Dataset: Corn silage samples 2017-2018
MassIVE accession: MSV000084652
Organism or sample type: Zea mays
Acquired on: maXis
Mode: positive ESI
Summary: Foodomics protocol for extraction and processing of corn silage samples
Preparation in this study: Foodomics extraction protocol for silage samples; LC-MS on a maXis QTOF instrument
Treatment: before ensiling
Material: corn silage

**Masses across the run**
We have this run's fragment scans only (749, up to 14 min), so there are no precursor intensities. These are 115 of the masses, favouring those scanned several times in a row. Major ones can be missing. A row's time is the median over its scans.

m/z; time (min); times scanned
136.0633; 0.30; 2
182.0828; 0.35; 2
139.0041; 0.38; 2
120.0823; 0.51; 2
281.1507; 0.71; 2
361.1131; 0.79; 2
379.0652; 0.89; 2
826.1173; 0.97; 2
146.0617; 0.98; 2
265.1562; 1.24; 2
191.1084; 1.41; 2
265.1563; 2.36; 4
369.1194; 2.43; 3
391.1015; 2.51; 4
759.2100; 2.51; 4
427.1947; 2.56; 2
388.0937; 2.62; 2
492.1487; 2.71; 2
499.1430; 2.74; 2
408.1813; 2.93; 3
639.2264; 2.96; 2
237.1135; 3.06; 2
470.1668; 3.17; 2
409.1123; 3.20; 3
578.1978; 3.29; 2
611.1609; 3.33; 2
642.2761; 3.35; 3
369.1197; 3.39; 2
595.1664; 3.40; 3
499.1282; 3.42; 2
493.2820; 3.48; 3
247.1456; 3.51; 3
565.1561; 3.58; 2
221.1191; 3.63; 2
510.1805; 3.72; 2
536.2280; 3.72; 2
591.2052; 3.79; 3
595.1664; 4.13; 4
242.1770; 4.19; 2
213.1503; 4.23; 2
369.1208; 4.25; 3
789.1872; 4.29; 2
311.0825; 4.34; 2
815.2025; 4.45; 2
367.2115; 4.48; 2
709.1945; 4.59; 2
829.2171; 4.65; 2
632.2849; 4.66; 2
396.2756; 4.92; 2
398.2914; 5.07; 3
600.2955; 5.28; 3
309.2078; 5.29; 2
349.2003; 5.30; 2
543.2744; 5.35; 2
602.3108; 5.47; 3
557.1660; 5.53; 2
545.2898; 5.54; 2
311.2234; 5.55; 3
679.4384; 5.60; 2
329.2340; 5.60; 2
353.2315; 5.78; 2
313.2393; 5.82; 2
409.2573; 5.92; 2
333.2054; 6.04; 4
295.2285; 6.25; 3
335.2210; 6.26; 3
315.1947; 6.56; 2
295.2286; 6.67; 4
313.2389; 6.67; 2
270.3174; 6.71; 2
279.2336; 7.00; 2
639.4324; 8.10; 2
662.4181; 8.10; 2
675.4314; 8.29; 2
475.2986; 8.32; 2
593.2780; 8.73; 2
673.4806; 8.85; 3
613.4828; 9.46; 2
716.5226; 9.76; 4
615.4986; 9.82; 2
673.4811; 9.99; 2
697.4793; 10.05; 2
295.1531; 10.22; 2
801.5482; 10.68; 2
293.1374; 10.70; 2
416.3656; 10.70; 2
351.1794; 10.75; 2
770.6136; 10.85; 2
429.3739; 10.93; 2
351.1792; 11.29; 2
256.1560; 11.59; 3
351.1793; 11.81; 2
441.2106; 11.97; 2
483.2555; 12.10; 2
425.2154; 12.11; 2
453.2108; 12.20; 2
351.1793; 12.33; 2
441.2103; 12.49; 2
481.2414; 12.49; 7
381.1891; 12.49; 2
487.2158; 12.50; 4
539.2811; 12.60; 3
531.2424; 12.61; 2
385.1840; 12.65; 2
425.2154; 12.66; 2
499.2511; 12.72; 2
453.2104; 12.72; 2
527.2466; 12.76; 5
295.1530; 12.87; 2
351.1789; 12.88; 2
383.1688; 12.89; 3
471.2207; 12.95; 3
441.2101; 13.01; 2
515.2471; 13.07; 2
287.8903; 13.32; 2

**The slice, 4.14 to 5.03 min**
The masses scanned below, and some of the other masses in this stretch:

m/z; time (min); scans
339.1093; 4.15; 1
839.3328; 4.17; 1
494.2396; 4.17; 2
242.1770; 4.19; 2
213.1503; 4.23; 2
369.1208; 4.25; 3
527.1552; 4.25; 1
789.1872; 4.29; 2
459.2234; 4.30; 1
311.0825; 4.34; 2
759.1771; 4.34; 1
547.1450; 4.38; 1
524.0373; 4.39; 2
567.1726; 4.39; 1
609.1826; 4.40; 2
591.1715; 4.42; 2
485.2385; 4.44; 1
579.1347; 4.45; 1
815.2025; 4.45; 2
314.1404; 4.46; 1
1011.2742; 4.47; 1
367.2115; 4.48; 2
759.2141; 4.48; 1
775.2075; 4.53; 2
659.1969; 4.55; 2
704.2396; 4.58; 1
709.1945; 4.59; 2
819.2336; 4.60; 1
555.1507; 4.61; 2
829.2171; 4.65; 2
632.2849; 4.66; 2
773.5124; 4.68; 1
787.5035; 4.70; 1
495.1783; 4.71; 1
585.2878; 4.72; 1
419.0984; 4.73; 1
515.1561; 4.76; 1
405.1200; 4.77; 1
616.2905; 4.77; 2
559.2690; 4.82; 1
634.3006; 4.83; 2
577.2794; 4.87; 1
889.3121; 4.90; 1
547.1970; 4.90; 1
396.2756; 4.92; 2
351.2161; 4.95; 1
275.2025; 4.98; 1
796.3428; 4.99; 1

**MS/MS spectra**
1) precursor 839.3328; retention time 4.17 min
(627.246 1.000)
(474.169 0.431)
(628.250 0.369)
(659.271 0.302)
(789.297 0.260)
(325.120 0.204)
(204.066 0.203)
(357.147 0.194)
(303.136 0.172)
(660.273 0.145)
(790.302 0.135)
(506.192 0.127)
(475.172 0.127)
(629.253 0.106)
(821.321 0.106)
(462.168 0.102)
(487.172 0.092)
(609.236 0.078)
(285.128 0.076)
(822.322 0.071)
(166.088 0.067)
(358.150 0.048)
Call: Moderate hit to Ep-PxB-2, COC(=O)C1C(=O)c2c([nH]c(Cc3[nH]c(C=O)c(C)c3CCOC3OC(CO)C(O)C(O)C3O)c2C)C1c1[nH]c(C=C2NC(=O)C(C(O)CO)=C2C)c(C)c1CCC(=O)O; C41H50N4O15 as [M+H]+. The formula is firmer than the structure. Class: Organoheterocyclic compounds / Tetrapyrroles and derivatives.
Fragment ions:
166.088 C9H12NO2+

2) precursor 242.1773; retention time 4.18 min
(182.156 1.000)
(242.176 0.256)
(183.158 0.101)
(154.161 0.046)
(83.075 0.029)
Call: Ion C13H24NO3+, likely [M+H]+ of C13H23NO3; structure open.
Fragment ions:
154.161 C10H20N+ loss of C3H4O3
182.156 C11H20NO+ loss of C2H4O2
242.176 C13H24NO3+ precursor

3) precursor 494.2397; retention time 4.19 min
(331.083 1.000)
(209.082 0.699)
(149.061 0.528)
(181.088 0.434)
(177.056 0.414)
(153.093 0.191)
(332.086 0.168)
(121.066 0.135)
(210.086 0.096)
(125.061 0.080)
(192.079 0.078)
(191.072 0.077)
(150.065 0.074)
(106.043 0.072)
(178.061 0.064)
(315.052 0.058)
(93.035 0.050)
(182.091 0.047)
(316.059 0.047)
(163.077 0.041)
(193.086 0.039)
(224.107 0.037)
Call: Ion C25H36NO9+, likely [M+NH4]+ of C25H32O9; structure open.
Possible structures for C25H32O9 [M+NH4]+ (probability):
COc1cc(C(OC(C)=O)C(C)Oc2c(OC)cc(C=CCO)cc2OC)cc(OC)c1OC (0.12)
other (0.88)
Fragment ions:
93.035 C6H5O+
121.066 C8H9O+
125.061 C7H9O2+
149.061 C9H9O2+
153.093 C9H13O2+
163.077 C10H11O2+
177.056 C10H9O3+
181.088 C10H13O3+
191.072 C11H11O3+

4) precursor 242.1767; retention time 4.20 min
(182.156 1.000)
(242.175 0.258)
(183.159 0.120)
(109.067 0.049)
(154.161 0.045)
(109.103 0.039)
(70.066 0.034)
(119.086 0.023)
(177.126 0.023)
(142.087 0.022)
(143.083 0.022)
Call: Ion C13H24NO3+, likely [M+H]+ of C13H23NO3; structure open.
Fragment ions:
109.067 C7H9O+ loss of C6H15NO2
154.161 C10H20N+ loss of C3H4O3
182.156 C11H20NO+ loss of C2H4O2
242.175 C13H24NO3+ precursor

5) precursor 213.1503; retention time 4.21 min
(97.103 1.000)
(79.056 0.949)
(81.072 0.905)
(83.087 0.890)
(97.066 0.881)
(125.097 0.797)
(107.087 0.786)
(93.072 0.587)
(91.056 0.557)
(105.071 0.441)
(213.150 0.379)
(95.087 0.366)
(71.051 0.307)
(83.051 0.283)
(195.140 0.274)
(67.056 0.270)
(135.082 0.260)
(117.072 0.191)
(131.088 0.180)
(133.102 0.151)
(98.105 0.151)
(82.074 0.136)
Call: The ion is C12H21O3+.
Fragment ions:
67.056 C5H7+ loss of C7H14O3
71.051 C4H7O+ loss of C8H14O2
79.056 C6H7+ loss of C6H14O3
81.072 C6H9+ loss of C6H12O3
83.051 C5H7O+ loss of C7H14O2
83.087 C6H11+ loss of C6H10O3
91.056 C7H7+
93.072 C7H9+ loss of C5H12O3
95.087 C7H11+ loss of C5H10O3
97.066 C6H9O+ loss of C6H12O2
97.103 C7H13+ loss of C5H8O3
105.071 C8H9+
107.087 C8H11+ loss of C4H10O3
117.072 C9H9+
125.097 C8H13O+ loss of C4H8O2
131.088 C10H11+
133.102 C10H13+
135.082 C9H11O+
195.140 C12H19O2+ loss of H2O
213.150 C12H21O3+ precursor

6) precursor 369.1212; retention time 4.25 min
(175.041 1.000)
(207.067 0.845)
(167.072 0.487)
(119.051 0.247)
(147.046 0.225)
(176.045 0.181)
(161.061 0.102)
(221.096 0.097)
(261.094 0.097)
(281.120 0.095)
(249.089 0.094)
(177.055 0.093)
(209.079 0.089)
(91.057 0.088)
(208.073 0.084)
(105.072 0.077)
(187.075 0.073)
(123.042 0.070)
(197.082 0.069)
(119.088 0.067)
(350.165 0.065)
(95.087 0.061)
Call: Ion C17H21O9+, likely [M+H]+ of C17H20O9; structure open. Likely class: Cinnamic acids and derivatives.
Fragment ions:
95.087 C7H11+
105.072 C8H9+
119.051 C8H7O+
119.088 C9H11+
147.046 C9H7O2+
161.061 C10H9O2+
167.072 C9H11O3+
175.041 C10H7O3+ loss of C7H14O6
177.055 C10H9O3+ loss of C7H12O6
197.082 C10H13O4+ loss of C7H8O5
207.067 C11H11O4+ loss of C6H10O5
221.096 C16H13O+

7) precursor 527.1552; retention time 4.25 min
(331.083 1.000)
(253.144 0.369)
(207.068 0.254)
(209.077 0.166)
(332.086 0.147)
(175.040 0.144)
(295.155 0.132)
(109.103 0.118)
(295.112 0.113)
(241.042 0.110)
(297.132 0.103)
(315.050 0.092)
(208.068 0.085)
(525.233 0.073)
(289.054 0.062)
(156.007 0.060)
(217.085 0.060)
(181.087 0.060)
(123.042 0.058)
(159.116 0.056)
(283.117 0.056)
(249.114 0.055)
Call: Ranked ion formulas (unconfirmed): C22H27N2O13+ 0.20. Small ions: 109.103 C8H13+.

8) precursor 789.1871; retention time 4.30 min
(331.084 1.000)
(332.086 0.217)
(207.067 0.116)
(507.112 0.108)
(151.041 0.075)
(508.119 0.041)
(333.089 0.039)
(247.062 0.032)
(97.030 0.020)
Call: Ion C36H37O20+, likely [M+H]+ of C36H36O20; structure open.
Fragment ions:
151.041 C8H7O3+
207.067 C11H11O4+
331.084 C17H15O7+

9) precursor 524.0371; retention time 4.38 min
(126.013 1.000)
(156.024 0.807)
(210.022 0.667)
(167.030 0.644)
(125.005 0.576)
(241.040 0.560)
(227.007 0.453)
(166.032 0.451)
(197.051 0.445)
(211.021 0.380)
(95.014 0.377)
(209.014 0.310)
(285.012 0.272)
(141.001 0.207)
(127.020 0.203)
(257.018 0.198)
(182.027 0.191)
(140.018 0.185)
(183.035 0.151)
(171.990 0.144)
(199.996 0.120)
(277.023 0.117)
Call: Neutral formula C19H17N5O7S3 ([M+H]+); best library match Ceftiofur, SMILES CON=C(C(=O)NC1C(=O)N2C(C(=O)O)=C(CSC(=O)c3ccco3)CSC12)c1csc(N)n1. Regioisomers cannot be ruled out by MS2. Class: Organoheterocyclic compounds / Lactams.
Fragment ions:
95.014 C5H3O2+ (piece *C(=O)c1ccco1)
126.013 C4H4N3S+
140.018 C6H6NOS+
156.024 C5H6N3OS+ (piece *C(=NOC)c1csc(N)n1)

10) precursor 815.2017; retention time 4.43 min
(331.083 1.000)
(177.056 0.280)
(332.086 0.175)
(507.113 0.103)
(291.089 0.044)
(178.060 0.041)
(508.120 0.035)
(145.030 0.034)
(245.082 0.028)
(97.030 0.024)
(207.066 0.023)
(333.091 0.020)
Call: COc1cc(-c2cc(=O)c3c(O)cc(OC4OC(C(=O)O)C(O)C(O)C4OC4OC(COC(=O)C=Cc5ccc(O)cc5)C(O)C(O)C4O)cc3o2)cc(OC)c1O or a close isomer (C38H38O20, [M+H]+). Likely class: Flavonoids.
Fragment ions:
177.056 C10H9O3+
291.089 C15H15O6+
331.083 C17H15O7+
507.113 C23H23O13+

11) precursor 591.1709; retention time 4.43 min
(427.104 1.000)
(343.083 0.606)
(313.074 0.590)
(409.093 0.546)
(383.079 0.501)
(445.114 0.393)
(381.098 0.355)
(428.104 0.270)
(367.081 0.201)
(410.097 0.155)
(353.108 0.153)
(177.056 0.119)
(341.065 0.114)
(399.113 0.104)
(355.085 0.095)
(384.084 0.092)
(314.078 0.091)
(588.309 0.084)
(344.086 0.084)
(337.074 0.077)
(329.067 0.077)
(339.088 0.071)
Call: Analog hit: Cassiaoccidentalin A | CC1OC(c2c(O)cc3oc(-c4ccc(O)cc4)cc(=O)c3c2O)C(OC2OC(C)C(O)C(O)C2O)C(=O)C1O | [M+H]+ | delta +30.0106 | +CH2O. Formula C28H30O14, [M+H]+. Treat the relationship as a lead only.
Fragment ions:
313.074 C17H13O6+
329.067 C17H13O7+
337.074 C19H13O6+
339.088 C19H15O6+
341.065 C18H13O7+
343.083 C18H15O7+
355.085 C19H15O7+
367.081 C20H15O7+
381.098 C21H17O7+
383.079 C20H15O8+
409.093 C22H17O8+ loss of C6H14O6
427.104 C22H19O9+ loss of C6H12O5
445.114 C22H21O10+ loss of C6H10O4

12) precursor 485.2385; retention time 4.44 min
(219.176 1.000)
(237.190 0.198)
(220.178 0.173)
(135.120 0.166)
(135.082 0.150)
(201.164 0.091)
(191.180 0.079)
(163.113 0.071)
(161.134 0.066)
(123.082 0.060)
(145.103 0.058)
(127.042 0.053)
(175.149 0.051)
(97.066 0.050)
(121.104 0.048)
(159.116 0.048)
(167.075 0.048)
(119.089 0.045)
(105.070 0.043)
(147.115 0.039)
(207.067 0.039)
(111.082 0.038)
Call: Ion C24H37O10+, likely [M+H]+ of C24H36O10; structure open. Likely class: Prenol lipids.
Fragment ions:
97.066 C6H9O+
105.070 C8H9+
119.089 C9H11+
121.104 C9H13+
123.082 C8H11O+
127.042 C6H7O3+
135.082 C9H11O+
135.120 C10H15+
145.103 C11H13+
161.134 C12H17+
163.113 C11H15O+
175.149 C13H19+
191.180 C14H23+
201.164 C15H21+
219.176 C15H23O+
237.190 C15H25O2+

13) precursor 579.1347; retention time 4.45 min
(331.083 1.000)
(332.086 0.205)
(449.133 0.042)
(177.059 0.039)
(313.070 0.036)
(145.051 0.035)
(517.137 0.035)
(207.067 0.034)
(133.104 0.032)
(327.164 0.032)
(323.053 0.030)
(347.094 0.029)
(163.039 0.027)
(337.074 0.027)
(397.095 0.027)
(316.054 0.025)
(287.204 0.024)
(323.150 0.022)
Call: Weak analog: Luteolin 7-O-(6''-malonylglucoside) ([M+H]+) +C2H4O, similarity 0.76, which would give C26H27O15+. Ranked ion formulas (unconfirmed): C24H28NaO15+ 0.22.

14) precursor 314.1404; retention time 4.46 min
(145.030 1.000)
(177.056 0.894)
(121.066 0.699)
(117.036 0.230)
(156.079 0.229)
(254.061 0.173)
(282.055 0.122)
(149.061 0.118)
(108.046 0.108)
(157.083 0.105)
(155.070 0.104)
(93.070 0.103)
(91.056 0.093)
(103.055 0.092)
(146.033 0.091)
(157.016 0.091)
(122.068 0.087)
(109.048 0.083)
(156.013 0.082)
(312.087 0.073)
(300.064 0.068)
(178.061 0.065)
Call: Level 3: C18H19NO4 | [M+H]+ | feruloyltyramine or isomer | C(CNC(=O)C=Cc1ccc(O)c(OC)c1)c1ccc(O)cc1. Belongs to Benzenoids / Phenols.
Fragment ions:
91.056 C7H7+
93.070 C7H9+
103.055 C8H7+
117.036 C8H5O+ loss of C10H15NO3
121.066 C8H9O+ loss of C10H11NO3
145.030 C9H5O2+ loss of C9H15NO2
149.061 C9H9O2+ loss of C9H11NO2
177.056 C10H9O3+ loss of C8H11NO

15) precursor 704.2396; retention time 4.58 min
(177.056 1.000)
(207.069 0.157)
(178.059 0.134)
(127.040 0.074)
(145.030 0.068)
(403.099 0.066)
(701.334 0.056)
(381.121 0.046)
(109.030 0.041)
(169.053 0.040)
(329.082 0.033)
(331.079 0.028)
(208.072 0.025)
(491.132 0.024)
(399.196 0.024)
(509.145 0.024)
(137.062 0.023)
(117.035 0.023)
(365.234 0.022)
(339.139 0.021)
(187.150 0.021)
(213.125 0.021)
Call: Ion C30H42NO18+, likely [M+NH4]+ of C30H38O18; structure open. Likely class: Carboxylic acids and derivatives.
Possible structures for C30H38O18 [M+NH4]+ (probability):
COc1cc(C=CC(=O)OCC2OC(COC(C)=O)(OC3OC(COC(C)=O)C(OC(C)=O)C(O)C3OC(C)=O)C(O)C2O)ccc1O (0.08)
COc1cc(C=CC(=O)OC2C(O)C(CO)OC2(COC(C)=O)OC2OC(COC(C)=O)C(O)C(OC(C)=O)C2OC(C)=O)ccc1O (0.06)
COc1cc(C=CC(=O)OC2C(O)C(CO)OC2(COC(C)=O)OC2OC(COC(C)=O)C(OC(C)=O)C(OC(C)=O)C2O)ccc1O (in silico) (0.04)
other (0.82)
Fragment ions:
109.030 C6H5O2+
127.040 C6H7O3+
145.030 C9H5O2+
177.056 C10H9O3+
207.069 C11H11O4+
381.121 C18H21O9+

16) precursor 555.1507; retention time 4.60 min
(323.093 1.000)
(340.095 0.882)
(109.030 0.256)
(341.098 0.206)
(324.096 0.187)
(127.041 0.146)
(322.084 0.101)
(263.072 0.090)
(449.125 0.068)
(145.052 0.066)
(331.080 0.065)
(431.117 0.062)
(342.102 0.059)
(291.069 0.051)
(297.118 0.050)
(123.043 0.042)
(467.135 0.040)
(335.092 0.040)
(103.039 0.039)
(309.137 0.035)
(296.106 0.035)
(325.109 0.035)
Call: Ranked ion formulas (unconfirmed): C26H28NaO12+ 0.22.

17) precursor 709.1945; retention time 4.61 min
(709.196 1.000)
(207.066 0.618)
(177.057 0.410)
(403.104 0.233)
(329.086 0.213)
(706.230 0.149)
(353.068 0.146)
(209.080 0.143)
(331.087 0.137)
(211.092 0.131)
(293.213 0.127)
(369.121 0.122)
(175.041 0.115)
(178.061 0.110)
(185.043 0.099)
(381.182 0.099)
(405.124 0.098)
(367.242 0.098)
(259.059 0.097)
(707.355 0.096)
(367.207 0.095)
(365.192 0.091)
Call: Comes out with scan 15, and together they fit one molecule, C30H38O18, as [M+NH4]+ there and [M+Na]+ here. So this ion is probably C30H38NaO18+.
Fragment ions:
177.057 C10H9O3+
709.196 C30H38NaO18+ precursor

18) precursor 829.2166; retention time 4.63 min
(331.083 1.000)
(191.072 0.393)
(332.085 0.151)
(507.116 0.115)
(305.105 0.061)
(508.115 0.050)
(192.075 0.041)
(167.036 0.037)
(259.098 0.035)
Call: Ion C39H41O20+, likely [M+H]+ of C39H40O20; structure open. Likely class: Flavonoids.
Fragment ions:
191.072 C11H11O3+
305.105 C16H17O6+
331.083 C17H15O7+
507.116 C23H23O13+

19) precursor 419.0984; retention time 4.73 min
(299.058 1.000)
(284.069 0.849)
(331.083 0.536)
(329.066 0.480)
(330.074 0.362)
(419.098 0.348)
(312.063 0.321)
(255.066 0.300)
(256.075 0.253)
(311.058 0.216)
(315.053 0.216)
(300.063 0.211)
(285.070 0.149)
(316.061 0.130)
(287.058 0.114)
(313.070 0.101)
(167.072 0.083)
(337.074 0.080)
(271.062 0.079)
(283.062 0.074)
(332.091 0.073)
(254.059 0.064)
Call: The ion is C20H19O10+.
Fragment ions:
167.072 C9H11O3+
255.066 C15H11O4+ loss of C5H8O6
271.062 C15H11O5+ loss of C5H8O5
283.062 C16H11O5+ loss of C4H8O5
287.058 C15H11O6+ loss of C5H8O4
299.058 C16H11O6+ loss of C4H8O4
311.058 C17H11O6+ loss of C3H8O4
315.053 C16H11O7+ loss of C4H8O3
329.066 C17H13O7+ loss of C3H6O3
331.083 C17H15O7+ loss of C3H4O3
337.074 C19H13O6+
419.098 C20H19O10+ precursor

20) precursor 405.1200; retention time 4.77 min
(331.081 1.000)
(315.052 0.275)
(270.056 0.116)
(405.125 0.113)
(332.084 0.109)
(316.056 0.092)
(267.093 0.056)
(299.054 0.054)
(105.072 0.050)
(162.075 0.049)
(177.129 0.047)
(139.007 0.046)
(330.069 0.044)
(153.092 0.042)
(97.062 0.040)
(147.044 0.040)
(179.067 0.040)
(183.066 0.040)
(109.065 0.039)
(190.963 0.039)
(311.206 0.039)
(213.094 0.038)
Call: Ion C20H21O9+, likely [M+H]+ of C20H20O9; structure open. Likely class: Flavonoids.
Fragment ions:
105.072 C8H9+
153.092 C9H13O2+
177.129 C12H17O+
315.052 C16H11O7+ loss of C4H10O2
331.081 C17H15O7+ loss of C3H6O2
405.125 C20H21O9+ precursor

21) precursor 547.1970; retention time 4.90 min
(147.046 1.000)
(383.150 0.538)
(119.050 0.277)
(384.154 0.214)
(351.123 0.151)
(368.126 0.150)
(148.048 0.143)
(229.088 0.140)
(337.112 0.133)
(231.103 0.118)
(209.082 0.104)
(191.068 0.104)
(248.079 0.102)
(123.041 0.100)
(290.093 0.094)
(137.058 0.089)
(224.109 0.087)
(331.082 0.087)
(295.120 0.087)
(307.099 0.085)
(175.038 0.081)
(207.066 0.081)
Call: The ion is C31H31O9+.
Fragment ions:
119.050 C8H7O+
147.046 C9H7O2+
207.066 C11H11O4+
229.088 C14H13O3+
231.103 C14H15O3+
295.120 C15H19O6+
307.099 C19H15O4+
331.082 C17H15O7+
337.112 C20H17O5+

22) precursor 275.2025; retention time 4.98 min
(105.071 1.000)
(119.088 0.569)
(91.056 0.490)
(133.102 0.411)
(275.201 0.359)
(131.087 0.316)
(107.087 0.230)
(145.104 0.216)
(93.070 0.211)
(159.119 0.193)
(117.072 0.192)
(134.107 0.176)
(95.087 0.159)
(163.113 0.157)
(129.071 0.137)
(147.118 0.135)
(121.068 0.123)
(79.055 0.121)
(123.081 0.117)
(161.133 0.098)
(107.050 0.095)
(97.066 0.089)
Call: The ion is C18H27O2+. Likely class: Fatty Acyls.
Fragment ions:
79.055 C6H7+ loss of C12H20O2
91.056 C7H7+ loss of C11H20O2
93.070 C7H9+ loss of C11H18O2
95.087 C7H11+ loss of C11H16O2
97.066 C6H9O+ loss of C12H18O
105.071 C8H9+ loss of C10H18O2
107.050 C7H7O+ loss of C11H20O
107.087 C8H11+ loss of C10H16O2
117.072 C9H9+ loss of C9H18O2
119.088 C9H11+ loss of C9H16O2
121.068 C8H9O+ loss of C10H18O
123.081 C8H11O+ loss of C10H16O
129.071 C10H9+ loss of C8H18O2
131.087 C10H11+ loss of C8H16O2
133.102 C10H13+ loss of C8H14O2
145.104 C11H13+ loss of C7H14O2
147.118 C11H15+ loss of C7H12O2
159.119 C12H15+ loss of C6H12O2
161.133 C12H17+ loss of C6H10O2
163.113 C11H15O+ loss of C7H12O
275.201 C18H27O2+ precursor

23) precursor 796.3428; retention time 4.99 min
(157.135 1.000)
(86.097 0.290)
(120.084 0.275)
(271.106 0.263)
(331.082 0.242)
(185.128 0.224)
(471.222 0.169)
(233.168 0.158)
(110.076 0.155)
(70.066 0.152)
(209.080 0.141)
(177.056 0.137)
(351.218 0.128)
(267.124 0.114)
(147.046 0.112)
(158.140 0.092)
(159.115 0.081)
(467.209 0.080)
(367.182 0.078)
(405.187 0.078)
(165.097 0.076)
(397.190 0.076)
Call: Small ions: 86.097 C5H12N+, 70.066 C4H8N+. Often a marker: 86.097 (leucine or isoleucine immonium), 70.066 (proline immonium); isomers are possible.

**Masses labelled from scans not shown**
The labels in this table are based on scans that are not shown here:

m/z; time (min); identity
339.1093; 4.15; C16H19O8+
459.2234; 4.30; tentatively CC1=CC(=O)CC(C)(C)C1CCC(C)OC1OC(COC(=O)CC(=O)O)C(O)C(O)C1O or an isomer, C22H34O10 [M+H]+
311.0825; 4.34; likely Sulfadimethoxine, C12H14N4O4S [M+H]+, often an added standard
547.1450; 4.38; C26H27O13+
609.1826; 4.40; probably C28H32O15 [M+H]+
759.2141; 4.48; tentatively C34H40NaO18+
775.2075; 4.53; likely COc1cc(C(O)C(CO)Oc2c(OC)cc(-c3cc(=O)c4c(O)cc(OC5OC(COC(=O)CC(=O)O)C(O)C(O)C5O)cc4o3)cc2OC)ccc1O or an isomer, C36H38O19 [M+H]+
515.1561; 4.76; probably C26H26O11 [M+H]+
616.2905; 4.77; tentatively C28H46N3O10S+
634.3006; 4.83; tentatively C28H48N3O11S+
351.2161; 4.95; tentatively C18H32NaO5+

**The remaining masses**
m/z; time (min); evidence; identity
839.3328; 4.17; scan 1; tentatively Ep-PxB-2 or an isomer, C41H50N4O15 [M+H]+
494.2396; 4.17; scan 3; probably C25H32O9 [M+NH4]+
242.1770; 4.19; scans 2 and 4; probably C13H23NO3 [M+H]+
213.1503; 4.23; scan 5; C12H21O3+
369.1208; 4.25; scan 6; probably C17H20O9 [M+H]+
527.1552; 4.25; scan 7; not assigned
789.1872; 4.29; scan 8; probably C36H36O20 [M+H]+
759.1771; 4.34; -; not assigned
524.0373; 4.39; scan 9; putatively Ceftiofur, C19H17N5O7S3 [M+H]+
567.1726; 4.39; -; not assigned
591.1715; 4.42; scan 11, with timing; probably [M+H-H2O]+ of the molecule that gives 609.1826 (C28H32O15)
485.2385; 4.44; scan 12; probably C24H36O10 [M+H]+
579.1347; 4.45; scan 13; not assigned
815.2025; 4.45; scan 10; COc1cc(-c2cc(=O)c3c(O)cc(OC4OC(C(=O)O)C(O)C(O)C4OC4OC(COC(=O)C=Cc5ccc(O)cc5)C(O)C(O)C4O)cc3o2)cc(OC)c1O or an isomer, C38H38O20 [M+H]+
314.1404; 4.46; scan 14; tentatively feruloyltyramine or an isomer, C18H19NO4 [M+H]+
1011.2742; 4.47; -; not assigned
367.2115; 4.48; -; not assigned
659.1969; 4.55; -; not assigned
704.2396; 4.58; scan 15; probably C30H38O18 [M+NH4]+
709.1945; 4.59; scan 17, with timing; probably [M+Na]+ of the molecule that gives 704.2396 (C30H38O18)
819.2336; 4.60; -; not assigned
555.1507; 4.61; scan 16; not assigned
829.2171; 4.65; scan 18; probably C39H40O20 [M+H]+
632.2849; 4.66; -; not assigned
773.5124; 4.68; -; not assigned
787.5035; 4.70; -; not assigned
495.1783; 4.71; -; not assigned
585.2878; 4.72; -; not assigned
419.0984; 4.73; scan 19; C20H19O10+
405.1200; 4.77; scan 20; probably C20H20O9 [M+H]+
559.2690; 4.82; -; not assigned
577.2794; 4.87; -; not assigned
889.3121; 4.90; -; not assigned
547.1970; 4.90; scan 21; C31H31O9+
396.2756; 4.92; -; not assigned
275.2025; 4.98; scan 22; C18H27O2+
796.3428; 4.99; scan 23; not assigned

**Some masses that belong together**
- At 4.40 min, 2 masses probably come from one molecule, C28H32O15: 609.1826 [M+H]+ and 591.1715 [M+H-H2O]+.
- At 4.58 min, 2 masses probably come from one molecule, C30H38O18: 704.2396 [M+NH4]+ and 709.1945 [M+Na]+.